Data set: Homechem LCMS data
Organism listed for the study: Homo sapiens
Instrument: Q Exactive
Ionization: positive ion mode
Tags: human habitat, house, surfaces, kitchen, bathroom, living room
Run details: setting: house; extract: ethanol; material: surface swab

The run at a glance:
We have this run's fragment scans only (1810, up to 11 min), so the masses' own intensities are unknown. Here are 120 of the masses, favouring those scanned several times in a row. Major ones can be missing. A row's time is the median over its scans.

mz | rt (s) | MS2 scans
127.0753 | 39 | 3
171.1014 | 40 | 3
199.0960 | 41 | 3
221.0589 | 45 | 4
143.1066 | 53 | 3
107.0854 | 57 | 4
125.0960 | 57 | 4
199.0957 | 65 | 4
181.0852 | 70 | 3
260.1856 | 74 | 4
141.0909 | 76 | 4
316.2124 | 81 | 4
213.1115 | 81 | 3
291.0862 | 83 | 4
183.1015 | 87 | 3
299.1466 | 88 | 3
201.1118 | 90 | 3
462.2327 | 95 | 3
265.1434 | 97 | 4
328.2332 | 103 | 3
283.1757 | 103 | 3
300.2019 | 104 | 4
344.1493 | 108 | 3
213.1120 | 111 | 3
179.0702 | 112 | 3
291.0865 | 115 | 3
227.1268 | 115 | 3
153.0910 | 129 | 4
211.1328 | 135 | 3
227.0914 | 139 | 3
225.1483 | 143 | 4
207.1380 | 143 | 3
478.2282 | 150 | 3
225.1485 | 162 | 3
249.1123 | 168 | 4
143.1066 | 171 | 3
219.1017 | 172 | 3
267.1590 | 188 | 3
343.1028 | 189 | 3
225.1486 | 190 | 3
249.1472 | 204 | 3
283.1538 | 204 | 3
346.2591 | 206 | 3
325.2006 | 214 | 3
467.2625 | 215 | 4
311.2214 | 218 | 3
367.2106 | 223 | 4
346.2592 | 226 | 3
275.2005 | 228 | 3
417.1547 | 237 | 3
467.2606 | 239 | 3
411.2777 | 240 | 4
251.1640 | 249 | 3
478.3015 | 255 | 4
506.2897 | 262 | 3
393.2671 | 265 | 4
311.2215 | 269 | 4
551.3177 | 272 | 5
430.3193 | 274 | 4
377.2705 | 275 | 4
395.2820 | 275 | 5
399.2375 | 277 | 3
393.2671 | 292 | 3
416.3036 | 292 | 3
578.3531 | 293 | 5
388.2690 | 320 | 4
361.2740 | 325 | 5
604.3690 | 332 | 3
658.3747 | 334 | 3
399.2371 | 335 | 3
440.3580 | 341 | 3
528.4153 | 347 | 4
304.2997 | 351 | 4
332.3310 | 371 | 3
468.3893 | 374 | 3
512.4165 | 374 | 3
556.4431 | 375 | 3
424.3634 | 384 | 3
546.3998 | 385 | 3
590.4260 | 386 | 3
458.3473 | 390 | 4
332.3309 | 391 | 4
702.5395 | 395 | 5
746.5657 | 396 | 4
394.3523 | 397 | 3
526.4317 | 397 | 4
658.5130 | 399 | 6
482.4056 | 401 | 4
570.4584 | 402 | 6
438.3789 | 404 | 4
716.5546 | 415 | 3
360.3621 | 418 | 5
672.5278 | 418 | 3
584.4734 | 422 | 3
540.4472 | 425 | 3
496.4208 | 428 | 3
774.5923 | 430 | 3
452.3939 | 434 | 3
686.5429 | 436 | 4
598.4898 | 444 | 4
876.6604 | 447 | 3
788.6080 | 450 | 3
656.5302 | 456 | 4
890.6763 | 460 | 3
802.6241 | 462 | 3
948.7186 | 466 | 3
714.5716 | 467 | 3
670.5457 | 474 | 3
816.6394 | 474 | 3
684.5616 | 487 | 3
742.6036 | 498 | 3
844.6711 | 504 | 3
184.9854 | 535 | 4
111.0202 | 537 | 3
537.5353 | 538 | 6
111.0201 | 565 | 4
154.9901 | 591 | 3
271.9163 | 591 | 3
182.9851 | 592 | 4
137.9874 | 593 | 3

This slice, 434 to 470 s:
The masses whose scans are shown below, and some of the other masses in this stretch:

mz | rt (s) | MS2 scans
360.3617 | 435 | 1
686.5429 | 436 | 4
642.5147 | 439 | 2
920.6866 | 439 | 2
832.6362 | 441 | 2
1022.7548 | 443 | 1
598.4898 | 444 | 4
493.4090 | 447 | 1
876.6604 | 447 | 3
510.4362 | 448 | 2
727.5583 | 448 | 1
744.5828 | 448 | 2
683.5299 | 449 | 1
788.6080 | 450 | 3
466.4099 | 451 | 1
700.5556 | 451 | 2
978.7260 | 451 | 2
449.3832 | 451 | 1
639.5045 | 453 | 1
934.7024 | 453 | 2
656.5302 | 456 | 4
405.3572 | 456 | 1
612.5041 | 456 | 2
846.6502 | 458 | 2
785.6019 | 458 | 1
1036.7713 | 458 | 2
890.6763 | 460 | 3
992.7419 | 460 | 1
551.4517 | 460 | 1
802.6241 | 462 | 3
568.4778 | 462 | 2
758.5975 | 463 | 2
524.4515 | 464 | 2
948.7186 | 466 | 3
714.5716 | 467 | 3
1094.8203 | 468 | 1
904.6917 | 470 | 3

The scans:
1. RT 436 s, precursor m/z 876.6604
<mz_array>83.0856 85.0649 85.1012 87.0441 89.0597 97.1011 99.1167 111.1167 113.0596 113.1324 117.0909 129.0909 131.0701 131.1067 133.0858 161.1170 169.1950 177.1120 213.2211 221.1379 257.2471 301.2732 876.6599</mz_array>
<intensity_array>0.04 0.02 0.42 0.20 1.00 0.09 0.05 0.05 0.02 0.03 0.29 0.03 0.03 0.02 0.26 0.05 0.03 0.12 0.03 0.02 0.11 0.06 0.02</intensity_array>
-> [M+NH4]+ of C44H90O15; a weak lead is CCCCCCCCCCCCCCCCOCCOCCOCCOCCOCCOCCOCCOCCOCCOCCOCCOCCOCCOCCO or something close to it. Confidence 0.52.
Assigned peaks: m/z 83.0856 C6H11+; m/z 85.1012 C6H13+; m/z 87.0441 C4H7O2+; m/z 89.0597 C4H9O2+; m/z 97.1011 C7H13+; m/z 99.1167 C7H15+; m/z 111.1167 C8H15+; m/z 117.0909 C6H13O2+; m/z 133.0858 C6H13O3+; m/z 161.1170 C8H17O3+; m/z 177.1120 C8H17O4+; m/z 257.2471 C16H33O2+; m/z 301.2732 C18H37O3+; m/z 876.6599 C44H94NO15+ (precursor)
Ranked candidates for C44H90O15 [M+NH4]+: CCCCCCCCCCCCCCCCOCCOCCOCCOCCOCCOCCOCCOCCOCCOCCOCCOCCOCCOCCO, p=0.43; none of these, p=0.57

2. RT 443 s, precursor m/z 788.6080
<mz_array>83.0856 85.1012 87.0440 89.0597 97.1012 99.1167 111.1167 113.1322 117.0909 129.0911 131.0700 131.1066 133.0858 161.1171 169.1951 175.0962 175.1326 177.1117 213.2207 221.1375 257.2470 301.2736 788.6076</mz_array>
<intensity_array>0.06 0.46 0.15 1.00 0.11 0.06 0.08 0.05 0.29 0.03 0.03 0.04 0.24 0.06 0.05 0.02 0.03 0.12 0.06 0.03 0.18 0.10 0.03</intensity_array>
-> C40H86NO13+; most likely C40H82O13 as [M+NH4]+. No structure assigned. Confidence 0.94.
Assigned peaks: m/z 83.0856 C6H11+; m/z 85.1012 C6H13+; m/z 87.0440 C4H7O2+; m/z 89.0597 C4H9O2+; m/z 97.1012 C7H13+; m/z 99.1167 C7H15+; m/z 111.1167 C8H15+; m/z 113.1322 C8H17+; m/z 117.0909 C6H13O2+; m/z 133.0858 C6H13O3+; m/z 161.1171 C8H17O3+; m/z 169.1951 C12H25+; m/z 177.1117 C8H17O4+; m/z 213.2207 C14H29O+; m/z 257.2470 C16H33O2+; m/z 301.2736 C18H37O3+; m/z 788.6076 C40H86NO13+ (precursor)

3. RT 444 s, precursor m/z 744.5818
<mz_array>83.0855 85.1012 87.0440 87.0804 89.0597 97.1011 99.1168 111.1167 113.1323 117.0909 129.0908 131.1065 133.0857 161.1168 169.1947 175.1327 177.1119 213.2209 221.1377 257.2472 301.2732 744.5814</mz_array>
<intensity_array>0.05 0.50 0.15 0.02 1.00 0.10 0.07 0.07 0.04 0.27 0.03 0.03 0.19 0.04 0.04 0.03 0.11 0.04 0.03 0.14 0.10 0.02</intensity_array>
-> [M+NH4]+ of C38H78O12; a weak lead is CCCCCCCCCCCCCCCCOCCOCCOCCOCCOCCOCCOCCOCCOCCOCCOCCO or something close to it. Confidence 0.52.
Assigned peaks: m/z 83.0855 C6H11+; m/z 85.1012 C6H13+; m/z 87.0440 C4H7O2+; m/z 89.0597 C4H9O2+; m/z 97.1011 C7H13+; m/z 99.1168 C7H15+; m/z 111.1167 C8H15+; m/z 113.1323 C8H17+; m/z 117.0909 C6H13O2+; m/z 133.0857 C6H13O3+; m/z 169.1947 C12H25+; m/z 177.1119 C8H17O4+; m/z 213.2209 C14H29O+; m/z 257.2472 C16H33O2+; m/z 301.2732 C18H37O3+; m/z 744.5814 C38H82NO12+ (precursor)

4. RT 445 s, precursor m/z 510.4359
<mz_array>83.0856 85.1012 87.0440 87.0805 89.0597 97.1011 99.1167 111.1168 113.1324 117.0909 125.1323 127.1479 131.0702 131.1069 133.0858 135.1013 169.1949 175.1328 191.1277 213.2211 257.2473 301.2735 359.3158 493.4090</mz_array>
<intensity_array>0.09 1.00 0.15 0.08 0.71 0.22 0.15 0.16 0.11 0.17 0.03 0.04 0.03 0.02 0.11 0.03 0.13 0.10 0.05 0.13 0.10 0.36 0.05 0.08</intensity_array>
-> [M+NH4]+ of C27H56O7; a weak lead is CCCCCCCCCCCCCCCOCCOCCOCCOCCOCCOCCO or something close to it. Confidence 0.52.
Assigned peaks: m/z 83.0856 C6H11+; m/z 85.1012 C6H13+; m/z 87.0440 C4H7O2+; m/z 87.0805 C5H11O+; m/z 97.1011 C7H13+; m/z 99.1167 C7H15+; m/z 111.1168 C8H15+; m/z 113.1324 C8H17+; m/z 117.0909 C6H13O2+; m/z 127.1479 C9H19+; m/z 169.1949 C12H25+; m/z 175.1328 C9H19O3+; m/z 191.1277 C9H19O4+; m/z 213.2211 C14H29O+; m/z 257.2473 C16H33O2+; m/z 493.4090 C27H57O7+ loss of NH3

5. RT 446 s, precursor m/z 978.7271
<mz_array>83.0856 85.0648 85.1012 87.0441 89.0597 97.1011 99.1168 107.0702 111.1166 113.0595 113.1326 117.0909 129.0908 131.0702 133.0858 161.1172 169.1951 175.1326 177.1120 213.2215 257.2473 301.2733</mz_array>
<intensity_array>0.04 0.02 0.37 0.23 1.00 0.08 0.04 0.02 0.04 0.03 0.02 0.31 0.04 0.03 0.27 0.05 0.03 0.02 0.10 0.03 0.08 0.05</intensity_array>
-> C49H104NO17+; most likely C49H100O17 as [M+NH4]+. No structure assigned. Confidence 0.82.
Assigned peaks: m/z 85.1012 C6H13+; m/z 87.0441 C4H7O2+; m/z 89.0597 C4H9O2+; m/z 97.1011 C7H13+; m/z 99.1168 C7H15+; m/z 111.1166 C8H15+; m/z 117.0909 C6H13O2+; m/z 133.0858 C6H13O3+; m/z 161.1172 C8H17O3+; m/z 177.1120 C8H17O4+; m/z 257.2473 C16H33O2+; m/z 301.2733 C18H37O3+

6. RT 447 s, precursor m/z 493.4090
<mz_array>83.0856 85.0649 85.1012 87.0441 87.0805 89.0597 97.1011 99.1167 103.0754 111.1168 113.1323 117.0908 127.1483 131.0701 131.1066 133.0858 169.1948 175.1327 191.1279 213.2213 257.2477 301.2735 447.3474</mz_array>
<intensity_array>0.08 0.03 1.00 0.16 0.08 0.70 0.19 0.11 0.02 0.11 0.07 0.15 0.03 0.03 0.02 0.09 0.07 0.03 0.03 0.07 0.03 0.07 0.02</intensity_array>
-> Elutes with scan 4, and together they fit one molecule, C27H56O7, as [M+NH4]+ there and [M+H]+ here. [M+H]+ of C27H56O7; a weak lead is CCCCCCCCCCCCCCCOCCOCCOCCOCCOCCOCCO or something close to it. Confidence 0.51.
Assigned peaks: m/z 83.0856 C6H11+; m/z 85.1012 C6H13+; m/z 87.0441 C4H7O2+; m/z 87.0805 C5H11O+; m/z 97.1011 C7H13+; m/z 99.1167 C7H15+; m/z 111.1168 C8H15+; m/z 113.1323 C8H17+; m/z 117.0908 C6H13O2+; m/z 169.1948 C12H25+; m/z 213.2213 C14H29O+; m/z 301.2735 C18H37O3+

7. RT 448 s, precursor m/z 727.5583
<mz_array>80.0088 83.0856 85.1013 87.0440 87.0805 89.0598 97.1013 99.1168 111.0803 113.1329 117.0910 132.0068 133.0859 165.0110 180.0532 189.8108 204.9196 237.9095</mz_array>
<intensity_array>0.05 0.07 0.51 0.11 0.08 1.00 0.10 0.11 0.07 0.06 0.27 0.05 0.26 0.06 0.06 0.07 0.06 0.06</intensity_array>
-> Comes out with scan 3, and the two masses fit one molecule, C38H78O12, as [M+NH4]+ there and [M+H]+ here. That would make the ion C38H79O12+.
Assigned peaks: m/z 83.0856 C6H11+; m/z 85.1013 C6H13+; m/z 87.0440 C4H7O2+; m/z 87.0805 C5H11O+; m/z 89.0598 C4H9O2+; m/z 97.1013 C7H13+; m/z 99.1168 C7H15+; m/z 111.0803 C7H11O+; m/z 113.1329 C8H17+; m/z 117.0910 C6H13O2+; m/z 133.0859 C6H13O3+
Ranked candidates for C38H78O12 [M+H]+: CCCCCCCCCCCCOCCOCCOCCOCCOCCOCCOCCOCCOCCOCCOCCOCCCC, p=0.06; CCCCCCCCCCCCOCCOCCOCCOCC(C)OCC(C)OCC(C)OCC(C)OCCOCCOCCOCCO (in silico), p=0.04; CCCCCCCCCCCCOCCOCC(C)OCC(C)OCC(C)OCC(C)OCCOCCOCCOCCOCCOCCO (in silico), p=0.03; CCCCCCCCCCCCOCCOCCOCC(C)OCC(C)OCC(C)OCC(C)OCCOCCOCCOCCOCCO (in silico), p=0.03; none of these, p=0.84

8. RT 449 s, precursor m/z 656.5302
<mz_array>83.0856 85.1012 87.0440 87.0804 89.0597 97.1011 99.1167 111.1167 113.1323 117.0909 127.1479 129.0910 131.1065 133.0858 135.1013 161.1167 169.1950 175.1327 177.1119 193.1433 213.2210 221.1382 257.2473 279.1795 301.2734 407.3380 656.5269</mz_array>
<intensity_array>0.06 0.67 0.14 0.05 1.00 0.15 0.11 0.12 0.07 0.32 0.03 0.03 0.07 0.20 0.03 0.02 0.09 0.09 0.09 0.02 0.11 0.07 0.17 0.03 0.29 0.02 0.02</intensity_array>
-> [M+NH4]+ of C34H70O10; a weak lead is CCCCCCCCCCCCCCCCOCCOCCOCCOCCOCCOCCOCCOCCOCCO or something close to it. Confidence 0.52. Class: Organooxygen compounds.
Assigned peaks: m/z 83.0856 C6H11+; m/z 85.1012 C6H13+; m/z 87.0440 C4H7O2+; m/z 87.0804 C5H11O+; m/z 97.1011 C7H13+; m/z 99.1167 C7H15+; m/z 111.1167 C8H15+; m/z 113.1323 C8H17+; m/z 117.0909 C6H13O2+; m/z 131.1065 C7H15O2+; m/z 169.1950 C12H25+; m/z 175.1327 C9H19O3+; m/z 213.2210 C14H29O+; m/z 257.2473 C16H33O2+; m/z 301.2734 C18H37O3+; m/z 656.5269 C34H74NO10+ (precursor)

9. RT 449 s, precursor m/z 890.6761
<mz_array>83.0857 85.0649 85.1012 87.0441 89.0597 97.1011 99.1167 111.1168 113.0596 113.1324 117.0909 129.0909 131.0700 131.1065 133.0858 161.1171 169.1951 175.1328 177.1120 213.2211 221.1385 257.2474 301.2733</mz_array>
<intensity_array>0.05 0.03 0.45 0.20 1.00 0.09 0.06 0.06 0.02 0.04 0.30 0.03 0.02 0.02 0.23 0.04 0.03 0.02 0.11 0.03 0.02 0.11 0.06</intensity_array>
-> [M+NH4]+ of C45H92O15; a weak lead is CCCCCCCCCCCCCCCCCOCCOCCOCCOCCOCCOCCOCCOCCOCCOCCOCCOCCOCCOCCO or something close to it. Confidence 0.52.
Assigned peaks: m/z 83.0857 C6H11+; m/z 85.1012 C6H13+; m/z 87.0441 C4H7O2+; m/z 89.0597 C4H9O2+; m/z 97.1011 C7H13+; m/z 99.1167 C7H15+; m/z 111.1168 C8H15+; m/z 117.0909 C6H13O2+; m/z 133.0858 C6H13O3+; m/z 161.1171 C8H17O3+; m/z 177.1120 C8H17O4+; m/z 257.2474 C16H33O2+; m/z 301.2733 C18H37O3+

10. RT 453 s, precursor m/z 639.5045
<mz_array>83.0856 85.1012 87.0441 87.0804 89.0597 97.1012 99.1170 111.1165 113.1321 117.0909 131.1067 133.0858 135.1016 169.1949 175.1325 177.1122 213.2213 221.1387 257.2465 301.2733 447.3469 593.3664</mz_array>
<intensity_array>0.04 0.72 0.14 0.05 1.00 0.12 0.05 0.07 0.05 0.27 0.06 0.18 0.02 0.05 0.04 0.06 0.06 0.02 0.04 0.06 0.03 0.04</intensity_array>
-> Comes out with scan 8, and together they fit one molecule, C34H70O10, as [M+NH4]+ there and [M+H]+ here. [M+H]+ of C34H70O10; a weak lead is CCCCCCCCCCCCCCCCOCCOCCOCCOCCOCCOCCOCCOCCOCCO or something close to it. Confidence 0.51.
Assigned peaks: m/z 83.0856 C6H11+; m/z 85.1012 C6H13+; m/z 87.0441 C4H7O2+; m/z 87.0804 C5H11O+; m/z 97.1012 C7H13+; m/z 99.1170 C7H15+; m/z 111.1165 C8H15+; m/z 113.1321 C8H17+; m/z 117.0909 C6H13O2+; m/z 131.1067 C7H15O2+; m/z 169.1949 C12H25+; m/z 175.1325 C9H19O3+; m/z 213.2213 C14H29O+; m/z 257.2465 C16H33O2+; m/z 301.2733 C18H37O3+

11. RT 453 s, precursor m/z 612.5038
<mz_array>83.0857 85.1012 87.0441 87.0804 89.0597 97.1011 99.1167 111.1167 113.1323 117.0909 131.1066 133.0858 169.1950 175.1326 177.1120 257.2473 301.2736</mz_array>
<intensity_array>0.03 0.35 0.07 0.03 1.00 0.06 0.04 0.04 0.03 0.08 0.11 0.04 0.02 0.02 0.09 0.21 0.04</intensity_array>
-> [M+NH4]+ of C32H66O9; a weak lead is CCCCCCCCCCCCCCCCOCCOCCOCCOCCOCCOCCOCCOCCO or something close to it. Confidence 0.52. Class: Organooxygen compounds.
Assigned peaks: m/z 85.1012 C6H13+; m/z 87.0441 C4H7O2+; m/z 97.1011 C7H13+; m/z 99.1167 C7H15+; m/z 117.0909 C6H13O2+; m/z 131.1066 C7H15O2+; m/z 257.2473 C16H33O2+

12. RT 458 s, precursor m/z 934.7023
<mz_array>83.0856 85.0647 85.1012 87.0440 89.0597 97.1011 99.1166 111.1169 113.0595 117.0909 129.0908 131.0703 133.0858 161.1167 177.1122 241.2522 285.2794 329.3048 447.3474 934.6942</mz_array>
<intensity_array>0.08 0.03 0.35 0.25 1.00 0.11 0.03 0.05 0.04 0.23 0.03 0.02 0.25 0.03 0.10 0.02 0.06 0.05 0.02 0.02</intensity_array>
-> C47H100NO16+; most likely C47H96O16 as [M+NH4]+. No structure assigned. Confidence 0.81.
Assigned peaks: m/z 83.0856 C6H11+; m/z 85.1012 C6H13+; m/z 87.0440 C4H7O2+; m/z 89.0597 C4H9O2+; m/z 97.1011 C7H13+; m/z 111.1169 C8H15+; m/z 117.0909 C6H13O2+; m/z 133.0858 C6H13O3+; m/z 177.1122 C8H17O4+; m/z 285.2794 C18H37O2+; m/z 329.3048 C20H41O3+; m/z 934.6942 C47H100NO16+ (precursor)

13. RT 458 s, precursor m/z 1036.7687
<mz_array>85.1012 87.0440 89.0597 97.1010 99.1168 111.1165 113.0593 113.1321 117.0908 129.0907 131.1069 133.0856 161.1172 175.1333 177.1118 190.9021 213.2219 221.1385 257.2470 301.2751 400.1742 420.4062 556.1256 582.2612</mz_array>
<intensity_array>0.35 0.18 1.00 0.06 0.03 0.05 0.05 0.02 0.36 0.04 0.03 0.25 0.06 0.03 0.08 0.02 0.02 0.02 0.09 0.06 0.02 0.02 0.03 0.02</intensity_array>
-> C52H110NO18+; most likely C52H106O18 as [M+NH4]+. No structure assigned. Confidence 0.81.
Assigned peaks: m/z 85.1012 C6H13+; m/z 87.0440 C4H7O2+; m/z 89.0597 C4H9O2+; m/z 97.1010 C7H13+; m/z 111.1165 C8H15+; m/z 113.0593 C6H9O2+; m/z 117.0908 C6H13O2+; m/z 133.0856 C6H13O3+; m/z 161.1172 C8H17O3+; m/z 177.1118 C8H17O4+; m/z 257.2470 C16H33O2+
Ranked candidates for C52H106O18 [M+NH4]+: CCCCCCCCCCCCCCCCCCOCCOCCOCCOCCOCCOCCOCCOCCOCCOCCOCCOCCOCCOCCOCCOCCOCCO, p=0.48; none of these, p=0.52

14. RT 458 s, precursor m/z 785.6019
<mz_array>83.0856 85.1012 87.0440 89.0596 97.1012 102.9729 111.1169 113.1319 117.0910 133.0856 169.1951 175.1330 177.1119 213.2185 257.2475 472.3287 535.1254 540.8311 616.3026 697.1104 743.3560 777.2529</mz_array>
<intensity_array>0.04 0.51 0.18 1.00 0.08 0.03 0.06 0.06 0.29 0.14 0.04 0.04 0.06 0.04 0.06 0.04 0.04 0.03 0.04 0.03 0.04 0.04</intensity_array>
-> C41H85O13+; most likely C41H84O13 as [M+H]+. No structure assigned. Confidence 0.92.
Assigned peaks: m/z 85.1012 C6H13+; m/z 87.0440 C4H7O2+; m/z 89.0596 C4H9O2+; m/z 97.1012 C7H13+; m/z 111.1169 C8H15+; m/z 113.1319 C8H17+; m/z 117.0910 C6H13O2+; m/z 133.0856 C6H13O3+; m/z 177.1119 C8H17O4+; m/z 257.2475 C16H33O2+

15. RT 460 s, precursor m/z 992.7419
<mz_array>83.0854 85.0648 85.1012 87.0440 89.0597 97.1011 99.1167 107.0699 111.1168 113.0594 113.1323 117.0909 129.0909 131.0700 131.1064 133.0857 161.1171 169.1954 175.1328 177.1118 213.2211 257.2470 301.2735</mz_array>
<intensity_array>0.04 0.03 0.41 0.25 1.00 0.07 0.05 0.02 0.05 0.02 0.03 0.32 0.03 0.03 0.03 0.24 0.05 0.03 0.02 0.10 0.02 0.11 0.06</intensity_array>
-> [M+NH4]+ of C50H102O17; a weak lead is CCCCCCCCCCCCCCCCCCOCCOCCOCCOCCOCCOCCOCCOCCOCCOCCOCCOCCOCCOCCOCCOCCO or something close to it. Confidence 0.51.
Assigned peaks: m/z 83.0854 C6H11+; m/z 85.1012 C6H13+; m/z 87.0440 C4H7O2+; m/z 89.0597 C4H9O2+; m/z 97.1011 C7H13+; m/z 99.1167 C7H15+; m/z 111.1168 C8H15+; m/z 117.0909 C6H13O2+; m/z 133.0857 C6H13O3+; m/z 161.1171 C8H17O3+; m/z 177.1118 C8H17O4+; m/z 257.2470 C16H33O2+; m/z 301.2735 C18H37O3+

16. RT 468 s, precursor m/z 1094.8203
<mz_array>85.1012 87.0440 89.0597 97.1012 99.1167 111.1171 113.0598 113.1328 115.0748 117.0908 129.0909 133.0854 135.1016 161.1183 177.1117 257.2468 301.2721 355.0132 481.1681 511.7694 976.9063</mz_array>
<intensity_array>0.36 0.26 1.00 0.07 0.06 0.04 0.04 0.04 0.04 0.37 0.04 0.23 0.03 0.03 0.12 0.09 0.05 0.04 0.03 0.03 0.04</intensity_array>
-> Fragments with one fitting formula: 117.0908 C6H13O2+, 99.1167 C7H15+, 97.1012 C7H13+, 89.0597 C4H9O2+, 87.0440 C4H7O2+, 85.1012 C6H13+. Often a marker: 89.0597 (polyethylene glycol unit); isomers are possible.

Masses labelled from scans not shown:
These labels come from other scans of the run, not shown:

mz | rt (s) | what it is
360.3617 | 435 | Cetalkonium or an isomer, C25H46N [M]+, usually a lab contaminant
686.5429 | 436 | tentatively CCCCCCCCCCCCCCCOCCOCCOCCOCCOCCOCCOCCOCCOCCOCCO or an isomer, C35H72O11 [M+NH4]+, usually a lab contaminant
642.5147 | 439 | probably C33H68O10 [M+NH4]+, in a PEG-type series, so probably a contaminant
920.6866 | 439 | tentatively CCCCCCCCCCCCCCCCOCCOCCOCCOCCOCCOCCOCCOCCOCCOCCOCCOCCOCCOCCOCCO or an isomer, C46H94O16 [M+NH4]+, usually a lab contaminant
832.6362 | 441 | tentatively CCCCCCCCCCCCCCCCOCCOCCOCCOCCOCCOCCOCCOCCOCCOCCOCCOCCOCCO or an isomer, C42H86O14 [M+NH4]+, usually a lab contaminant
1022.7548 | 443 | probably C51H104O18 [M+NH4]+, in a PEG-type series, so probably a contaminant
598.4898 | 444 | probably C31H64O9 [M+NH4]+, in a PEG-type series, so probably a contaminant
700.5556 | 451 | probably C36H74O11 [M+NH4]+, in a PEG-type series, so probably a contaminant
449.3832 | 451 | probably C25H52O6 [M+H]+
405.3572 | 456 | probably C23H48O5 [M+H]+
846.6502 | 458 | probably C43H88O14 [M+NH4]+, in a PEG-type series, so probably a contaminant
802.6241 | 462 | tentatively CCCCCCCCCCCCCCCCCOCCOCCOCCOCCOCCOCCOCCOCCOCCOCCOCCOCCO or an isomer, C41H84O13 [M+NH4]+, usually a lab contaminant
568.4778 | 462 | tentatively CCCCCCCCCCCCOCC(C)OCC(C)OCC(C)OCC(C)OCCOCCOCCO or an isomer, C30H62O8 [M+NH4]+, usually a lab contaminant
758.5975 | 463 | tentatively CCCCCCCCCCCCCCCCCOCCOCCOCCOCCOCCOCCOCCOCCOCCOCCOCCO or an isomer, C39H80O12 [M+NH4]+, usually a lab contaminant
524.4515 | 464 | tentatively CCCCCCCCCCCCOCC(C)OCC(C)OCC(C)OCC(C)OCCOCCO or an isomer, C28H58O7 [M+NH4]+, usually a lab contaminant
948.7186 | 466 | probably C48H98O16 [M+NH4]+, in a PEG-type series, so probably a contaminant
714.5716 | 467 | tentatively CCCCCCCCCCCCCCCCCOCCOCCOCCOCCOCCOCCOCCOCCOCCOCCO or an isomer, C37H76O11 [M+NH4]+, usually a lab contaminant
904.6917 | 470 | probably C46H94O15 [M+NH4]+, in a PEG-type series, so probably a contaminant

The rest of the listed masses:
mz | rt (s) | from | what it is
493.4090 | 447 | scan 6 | tentatively CCCCCCCCCCCCCCCOCCOCCOCCOCCOCCOCCO or an isomer, C27H56O7 [M+H]+, usually a lab contaminant
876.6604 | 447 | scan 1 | tentatively CCCCCCCCCCCCCCCCOCCOCCOCCOCCOCCOCCOCCOCCOCCOCCOCCOCCOCCOCCO or an isomer, C44H90O15 [M+NH4]+, usually a lab contaminant
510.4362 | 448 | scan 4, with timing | probably [M+NH4]+ of the molecule that gives 493.4090 (tentatively CCCCCCCCCCCCCCCOCCOCCOCCOCCOCCOCCO or an isomer), usually a lab contaminant
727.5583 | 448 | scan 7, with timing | probably [M+H]+ of the molecule that gives 744.5828 (C38H78O12), usually a lab contaminant
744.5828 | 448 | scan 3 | tentatively CCCCCCCCCCCCCCCCOCCOCCOCCOCCOCCOCCOCCOCCOCCOCCOCCO or an isomer, C38H78O12 [M+NH4]+, usually a lab contaminant
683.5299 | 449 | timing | probably [M+H]+ of the molecule that gives 700.5556 (C36H74O11), in a PEG-type series, so probably a contaminant
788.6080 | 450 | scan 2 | probably C40H82O13 [M+NH4]+, in a PEG-type series, so probably a contaminant
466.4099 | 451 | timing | probably [M+NH4]+ of the molecule that gives 449.3832 (C25H52O6)
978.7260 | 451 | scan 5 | probably C49H100O17 [M+NH4]+, in a PEG-type series, so probably a contaminant
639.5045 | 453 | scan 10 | tentatively CCCCCCCCCCCCCCCCOCCOCCOCCOCCOCCOCCOCCOCCOCCO or an isomer, C34H70O10 [M+H]+, usually a lab contaminant
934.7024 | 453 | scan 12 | probably C47H96O16 [M+NH4]+, in a PEG-type series, so probably a contaminant
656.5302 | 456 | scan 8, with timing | probably [M+NH4]+ of the molecule that gives 639.5045 (tentatively CCCCCCCCCCCCCCCCOCCOCCOCCOCCOCCOCCOCCOCCOCCO or an isomer), usually a lab contaminant
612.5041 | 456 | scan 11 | tentatively CCCCCCCCCCCCCCCCOCCOCCOCCOCCOCCOCCOCCOCCO or an isomer, C32H66O9 [M+NH4]+, usually a lab contaminant
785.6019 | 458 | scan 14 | probably C41H84O13 [M+H]+
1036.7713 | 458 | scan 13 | probably C52H106O18 [M+NH4]+, in a PEG-type series, so probably a contaminant
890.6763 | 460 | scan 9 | tentatively CCCCCCCCCCCCCCCCCOCCOCCOCCOCCOCCOCCOCCOCCOCCOCCOCCOCCOCCOCCO or an isomer, C45H92O15 [M+NH4]+, usually a lab contaminant
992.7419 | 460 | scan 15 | tentatively CCCCCCCCCCCCCCCCCCOCCOCCOCCOCCOCCOCCOCCOCCOCCOCCOCCOCCOCCOCCOCCOCCO or an isomer, C50H102O17 [M+NH4]+, usually a lab contaminant
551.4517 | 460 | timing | probably [M+H]+ of the molecule that gives 568.4778 (C30H62O8), usually a lab contaminant
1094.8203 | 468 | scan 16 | not assigned

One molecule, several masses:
- At 447 s, 2 masses probably come from one molecule, tentatively CCCCCCCCCCCCCCCOCCOCCOCCOCCOCCOCCO or an isomer (C27H56O7), usually a lab contaminant: 493.4090 [M+H]+ and 510.4362 [M+NH4]+.
- At 448 s, 2 masses probably come from one molecule, tentatively CCCCCCCCCCCCCCCCOCCOCCOCCOCCOCCOCCOCCOCCOCCOCCOCCO or an isomer (C38H78O12), usually a lab contaminant: 744.5828 [M+NH4]+ and 727.5583 [M+H]+.
- At 451 s, 2 masses probably come from one molecule, C36H74O11, in a PEG-type series, so probably a contaminant: 700.5556 [M+NH4]+ and 683.5299 [M+H]+.
- At 451 s, 2 masses probably come from one molecule, C25H52O6: 449.3832 [M+H]+ and 466.4099 [M+NH4]+.
- At 453 s, 2 masses probably come from one molecule, tentatively CCCCCCCCCCCCCCCCOCCOCCOCCOCCOCCOCCOCCOCCOCCO or an isomer (C34H70O10), usually a lab contaminant: 639.5045 [M+H]+ and 656.5302 [M+NH4]+.
- At 462 s, 2 masses probably come from one molecule, tentatively CCCCCCCCCCCCOCC(C)OCC(C)OCC(C)OCC(C)OCCOCCOCCO or an isomer (C30H62O8), usually a lab contaminant: 568.4778 [M+NH4]+ and 551.4517 [M+H]+.